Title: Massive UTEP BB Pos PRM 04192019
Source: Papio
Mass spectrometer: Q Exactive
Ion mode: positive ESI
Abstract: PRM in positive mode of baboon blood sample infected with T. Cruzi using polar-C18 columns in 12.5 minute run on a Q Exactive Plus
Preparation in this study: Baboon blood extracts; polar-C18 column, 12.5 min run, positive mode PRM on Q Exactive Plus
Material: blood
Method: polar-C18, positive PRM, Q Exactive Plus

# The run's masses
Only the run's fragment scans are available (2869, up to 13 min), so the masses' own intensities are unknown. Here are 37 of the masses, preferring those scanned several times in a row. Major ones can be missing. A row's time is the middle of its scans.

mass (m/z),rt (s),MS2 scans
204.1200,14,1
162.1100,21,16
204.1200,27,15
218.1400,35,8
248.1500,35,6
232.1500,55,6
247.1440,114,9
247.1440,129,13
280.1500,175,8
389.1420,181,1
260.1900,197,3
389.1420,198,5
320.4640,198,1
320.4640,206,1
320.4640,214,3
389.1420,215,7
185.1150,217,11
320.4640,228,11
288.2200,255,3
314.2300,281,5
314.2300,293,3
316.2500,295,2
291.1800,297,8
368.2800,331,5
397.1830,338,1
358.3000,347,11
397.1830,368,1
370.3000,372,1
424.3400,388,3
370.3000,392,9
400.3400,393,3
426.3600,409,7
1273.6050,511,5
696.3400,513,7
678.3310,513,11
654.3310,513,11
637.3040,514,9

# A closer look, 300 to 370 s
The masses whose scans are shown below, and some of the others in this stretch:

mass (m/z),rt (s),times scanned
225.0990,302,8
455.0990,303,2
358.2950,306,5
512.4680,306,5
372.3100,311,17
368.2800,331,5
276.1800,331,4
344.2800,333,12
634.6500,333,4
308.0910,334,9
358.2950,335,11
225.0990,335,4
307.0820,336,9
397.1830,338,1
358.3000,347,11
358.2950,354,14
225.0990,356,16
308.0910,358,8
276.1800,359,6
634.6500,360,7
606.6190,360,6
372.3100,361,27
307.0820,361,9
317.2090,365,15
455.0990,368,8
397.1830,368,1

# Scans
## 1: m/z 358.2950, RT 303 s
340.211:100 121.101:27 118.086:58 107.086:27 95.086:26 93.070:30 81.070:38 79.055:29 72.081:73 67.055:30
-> Best ion formula, uncertain: C20H40NO4+. A better scan would help confirm this.
Fragment ions:
  67.055 C5H7+
  72.081 C4H10N+
  79.055 C6H7+
  81.070 C6H9+
  93.070 C7H9+
  95.086 C7H11+
  107.086 C8H11+
  118.086 C5H12NO2+
  121.101 C9H13+

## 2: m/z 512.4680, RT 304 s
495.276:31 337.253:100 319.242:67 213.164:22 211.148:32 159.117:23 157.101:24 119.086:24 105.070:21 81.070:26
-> Fragments with one fitting formula: 119.086 C9H11+, 105.070 C8H9+, 81.070 C6H9+. No confident formula. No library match.

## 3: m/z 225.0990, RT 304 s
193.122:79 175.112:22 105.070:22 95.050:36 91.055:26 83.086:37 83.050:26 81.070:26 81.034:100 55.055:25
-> Fragments with one fitting formula: 105.070 C8H9+, 91.055 C7H7+, 83.086 C6H11+, 81.070 C6H9+, 55.055 C4H7+. Often a marker: 91.055 (benzyl or tropylium); isomers are possible. No confident formula. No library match.

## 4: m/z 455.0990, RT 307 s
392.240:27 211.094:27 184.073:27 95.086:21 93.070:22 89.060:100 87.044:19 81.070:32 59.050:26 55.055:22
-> Fragments with one fitting formula: 95.086 C7H11+, 93.070 C7H9+, 89.060 C4H9O2+, 87.044 C4H7O2+, 81.070 C6H9+, 59.050 C3H7O+, 55.055 C4H7+. Often a marker: 89.060 (polyethylene glycol unit); isomers are possible. No confident formula. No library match.

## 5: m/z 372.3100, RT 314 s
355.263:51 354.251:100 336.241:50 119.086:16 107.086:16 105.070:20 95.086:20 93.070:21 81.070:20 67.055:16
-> Best ion formula, uncertain: C21H42NO4+.
Fragment ions:
  67.055 C5H7+
  81.070 C6H9+
  93.070 C7H9+
  95.086 C7H11+
  105.070 C8H9+
  107.086 C8H11+
  119.086 C9H11+

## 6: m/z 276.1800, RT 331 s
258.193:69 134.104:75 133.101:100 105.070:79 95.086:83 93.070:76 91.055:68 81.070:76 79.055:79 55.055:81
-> Best ion formula, uncertain: C13H26NO5+. A better scan would help confirm this.
Fragment ions:
  55.055 C4H7+
  79.055 C6H7+
  81.070 C6H9+
  91.055 C7H7+
  93.070 C7H9+
  95.086 C7H11+
  105.070 C8H9+
  133.101 C10H13+

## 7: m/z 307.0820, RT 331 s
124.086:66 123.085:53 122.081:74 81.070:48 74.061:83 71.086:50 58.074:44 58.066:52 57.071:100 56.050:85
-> Fragments with one fitting formula: 122.081 C4H12NO3+, 81.070 C6H9+, 74.061 C3H8NO+, 71.086 C5H11+, 58.066 C3H8N+, 57.071 C4H9+, 56.050 C3H6N+. No confident formula. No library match.

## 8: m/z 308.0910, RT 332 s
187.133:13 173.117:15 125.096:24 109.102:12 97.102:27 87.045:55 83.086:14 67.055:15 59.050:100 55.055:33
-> Fragments with one fitting formula: 109.102 C8H13+, 97.102 C7H13+, 87.045 C4H7O2+, 83.086 C6H11+, 67.055 C5H7+, 59.050 C3H7O+, 55.055 C4H7+. Ranked ion formulas (unconfirmed): C10H18N3O6S+ 0.16. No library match.

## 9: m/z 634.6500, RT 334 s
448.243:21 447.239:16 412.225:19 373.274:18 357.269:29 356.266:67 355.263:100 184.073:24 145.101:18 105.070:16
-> Fragments with one fitting formula: 105.070 C8H9+. No confident formula. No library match.

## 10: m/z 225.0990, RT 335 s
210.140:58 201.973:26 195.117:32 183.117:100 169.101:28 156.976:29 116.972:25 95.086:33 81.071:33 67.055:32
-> Fragments with one fitting formula: 95.086 C7H11+, 81.071 C6H9+, 67.055 C5H7+. No confident formula. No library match.

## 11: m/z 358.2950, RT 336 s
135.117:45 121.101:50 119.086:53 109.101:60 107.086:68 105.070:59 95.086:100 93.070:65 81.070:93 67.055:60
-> Best ion formula, uncertain: C20H40NO4+. A better scan would help confirm this.
Fragment ions:
  67.055 C5H7+
  81.070 C6H9+
  93.070 C7H9+
  95.086 C7H11+
  105.070 C8H9+
  107.086 C8H11+
  109.101 C8H13+
  119.086 C9H11+
  121.101 C9H13+
  135.117 C10H15+

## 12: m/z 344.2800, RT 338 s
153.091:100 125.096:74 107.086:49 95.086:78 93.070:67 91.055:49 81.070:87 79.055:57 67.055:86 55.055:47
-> Best ion formula, uncertain: C19H38NO4+.
Fragment ions:
  55.055 C4H7+
  67.055 C5H7+
  79.055 C6H7+
  81.070 C6H9+
  91.055 C7H7+
  93.070 C7H9+
  95.086 C7H11+
  107.086 C8H11+
  125.096 C8H13O+
  153.091 C9H13O2+

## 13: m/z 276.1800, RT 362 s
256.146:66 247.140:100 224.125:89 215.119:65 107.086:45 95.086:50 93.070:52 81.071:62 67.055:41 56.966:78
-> Best ion formula, uncertain: C13H26NO5+. A better scan would help confirm this.
Fragment ions:
  67.055 C5H7+
  81.071 C6H9+
  93.070 C7H9+
  95.086 C7H11+
  107.086 C8H11+

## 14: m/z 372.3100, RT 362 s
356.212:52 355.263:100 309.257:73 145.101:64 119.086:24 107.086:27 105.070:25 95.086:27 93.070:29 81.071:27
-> Best ion formula, uncertain: C21H42NO4+. A better scan would help confirm this.
Fragment ions:
  81.071 C6H9+
  93.070 C7H9+
  95.086 C7H11+
  105.070 C8H9+
  107.086 C8H11+
  119.086 C9H11+
  145.101 C11H13+

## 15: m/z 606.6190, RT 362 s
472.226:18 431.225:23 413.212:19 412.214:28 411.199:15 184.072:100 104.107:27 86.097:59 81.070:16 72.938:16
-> Fragments with one fitting formula: 104.107 C5H14NO+, 86.097 C5H12N+, 81.070 C6H9+. Often a marker: 104.107 (choline); isomers are possible. No confident formula. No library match.

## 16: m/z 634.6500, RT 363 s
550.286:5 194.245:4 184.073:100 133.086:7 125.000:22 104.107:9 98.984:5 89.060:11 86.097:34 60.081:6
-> Fragments with one fitting formula: 104.107 C5H14NO+, 89.060 C4H9O2+, 86.097 C5H12N+, 60.081 C3H10N+. No confident formula. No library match.

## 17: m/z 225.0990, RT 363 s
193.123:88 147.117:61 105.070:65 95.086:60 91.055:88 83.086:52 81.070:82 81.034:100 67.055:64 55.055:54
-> Likely inorganic or metal-containing ion. A better scan would help confirm this.

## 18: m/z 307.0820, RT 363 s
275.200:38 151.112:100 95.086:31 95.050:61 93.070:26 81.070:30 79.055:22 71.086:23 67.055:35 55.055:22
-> Fragments with one fitting formula: 95.086 C7H11+, 93.070 C7H9+, 81.070 C6H9+, 79.055 C6H7+, 71.086 C5H11+, 67.055 C5H7+, 55.055 C4H7+. No confident formula. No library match.

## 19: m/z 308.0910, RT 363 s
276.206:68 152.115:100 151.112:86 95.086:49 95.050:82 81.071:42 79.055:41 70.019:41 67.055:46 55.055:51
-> Best ion formula, uncertain: C16H15NNaO4+. This ion alone may not settle the call.
Fragment ions:
  55.055 C4H7+
  67.055 C5H7+
  79.055 C6H7+
  81.071 C6H9+
  95.050 C6H7O+
  95.086 C7H11+

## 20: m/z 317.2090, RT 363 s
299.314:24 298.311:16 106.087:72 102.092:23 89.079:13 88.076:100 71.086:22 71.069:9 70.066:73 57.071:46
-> Fragments with one fitting formula: 106.087 C4H12NO2+, 88.076 C4H10NO+, 71.086 C5H11+, 70.066 C4H8N+, 57.071 C4H9+. Often a marker: 70.066 (proline immonium); isomers are possible. No confident formula. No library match.

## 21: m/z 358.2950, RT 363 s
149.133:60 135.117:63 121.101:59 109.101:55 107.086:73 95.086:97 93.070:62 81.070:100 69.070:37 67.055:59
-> Best ion formula, uncertain: C20H40NO4+. A better scan would help confirm this.
Fragment ions:
  67.055 C5H7+
  69.070 C5H9+
  81.070 C6H9+
  93.070 C7H9+
  95.086 C7H11+
  107.086 C8H11+
  109.101 C8H13+
  121.101 C9H13+
  135.117 C10H15+
  149.133 C11H17+

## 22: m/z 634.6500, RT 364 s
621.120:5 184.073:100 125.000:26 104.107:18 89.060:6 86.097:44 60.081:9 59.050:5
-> Fragments with one fitting formula: 104.107 C5H14NO+, 89.060 C4H9O2+, 86.097 C5H12N+, 60.081 C3H10N+. Often a marker: 104.107 (choline); isomers are possible. No confident formula. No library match.

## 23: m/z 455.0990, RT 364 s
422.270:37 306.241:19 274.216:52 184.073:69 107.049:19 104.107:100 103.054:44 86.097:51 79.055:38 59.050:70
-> Fragments with one fitting formula: 104.107 C5H14NO+, 103.054 C8H7+, 86.097 C5H12N+, 79.055 C6H7+, 59.050 C3H7O+. Often a marker: 104.107 (choline); isomers are possible. No confident formula. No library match.

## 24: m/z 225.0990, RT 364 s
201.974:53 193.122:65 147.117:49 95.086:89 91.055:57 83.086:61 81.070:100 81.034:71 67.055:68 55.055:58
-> Likely inorganic or metal-containing ion. A better scan would help confirm this.

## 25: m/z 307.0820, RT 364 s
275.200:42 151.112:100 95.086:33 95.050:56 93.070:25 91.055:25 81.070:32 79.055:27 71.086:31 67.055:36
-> Fragments with one fitting formula: 95.086 C7H11+, 93.070 C7H9+, 91.055 C7H7+, 81.070 C6H9+, 79.055 C6H7+, 71.086 C5H11+, 67.055 C5H7+. Often a marker: 91.055 (benzyl or tropylium); isomers are possible. No confident formula. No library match.

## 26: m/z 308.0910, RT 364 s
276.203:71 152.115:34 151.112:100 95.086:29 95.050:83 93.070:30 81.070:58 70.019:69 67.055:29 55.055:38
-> Best ion formula, uncertain: C16H15NNaO4+. This ion alone may not settle the call.

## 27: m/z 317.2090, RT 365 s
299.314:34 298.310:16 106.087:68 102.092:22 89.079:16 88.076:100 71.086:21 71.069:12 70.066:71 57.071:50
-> Fragments with one fitting formula: 106.087 C4H12NO2+, 88.076 C4H10NO+, 71.086 C5H11+, 70.066 C4H8N+, 57.071 C4H9+. Often a marker: 70.066 (proline immonium); isomers are possible. No confident formula. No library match.

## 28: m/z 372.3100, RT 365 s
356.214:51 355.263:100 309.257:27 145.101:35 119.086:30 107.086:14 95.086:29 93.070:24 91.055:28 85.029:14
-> Best ion formula, uncertain: C21H42NO4+.
Fragment ions:
  85.029 C4H5O2+
  91.055 C7H7+
  93.070 C7H9+
  95.086 C7H11+
  107.086 C8H11+
  119.086 C9H11+
  145.101 C11H13+

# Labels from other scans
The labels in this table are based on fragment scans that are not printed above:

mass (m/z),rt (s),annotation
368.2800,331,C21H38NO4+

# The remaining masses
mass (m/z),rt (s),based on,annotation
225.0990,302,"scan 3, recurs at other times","unlabelled (perhaps background, or a peak's tail)"
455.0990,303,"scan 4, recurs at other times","unlabelled (perhaps background, or a peak's tail)"
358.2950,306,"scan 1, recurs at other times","tentatively C20H40NO4+ (perhaps background, or a peak's tail)"
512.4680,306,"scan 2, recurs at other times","unlabelled (perhaps background, or a peak's tail)"
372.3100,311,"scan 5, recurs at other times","tentatively C21H42NO4+ (perhaps background, or a peak's tail)"
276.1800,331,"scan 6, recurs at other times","tentatively C13H26NO5+ (perhaps background, or a peak's tail)"
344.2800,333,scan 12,tentatively C19H38NO4+
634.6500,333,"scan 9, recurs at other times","unlabelled (perhaps background, or a peak's tail)"
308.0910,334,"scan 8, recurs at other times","unlabelled (perhaps background, or a peak's tail)"
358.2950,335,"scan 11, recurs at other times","tentatively C20H40NO4+ (perhaps background, or a peak's tail)"
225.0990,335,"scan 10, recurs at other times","unlabelled (perhaps background, or a peak's tail)"
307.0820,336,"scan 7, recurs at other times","unlabelled (perhaps background, or a peak's tail)"
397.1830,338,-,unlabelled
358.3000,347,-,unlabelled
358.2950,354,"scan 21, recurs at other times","tentatively C20H40NO4+ (perhaps background, or a peak's tail)"
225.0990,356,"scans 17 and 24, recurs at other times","probably an inorganic or metal-containing ion (perhaps background, or a peak's tail)"
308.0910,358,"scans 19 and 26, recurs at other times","tentatively C16H15NNaO4+ (perhaps background, or a peak's tail)"
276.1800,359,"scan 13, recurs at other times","tentatively C13H26NO5+ (perhaps background, or a peak's tail)"
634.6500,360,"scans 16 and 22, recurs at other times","unlabelled (perhaps background, or a peak's tail)"
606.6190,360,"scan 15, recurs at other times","unlabelled (perhaps background, or a peak's tail)"
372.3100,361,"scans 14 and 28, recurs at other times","tentatively C21H42NO4+ (perhaps background, or a peak's tail)"
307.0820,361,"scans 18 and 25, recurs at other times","unlabelled (perhaps background, or a peak's tail)"
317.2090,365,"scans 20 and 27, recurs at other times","unlabelled (perhaps background, or a peak's tail)"
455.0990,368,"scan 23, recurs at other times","unlabelled (perhaps background, or a peak's tail)"
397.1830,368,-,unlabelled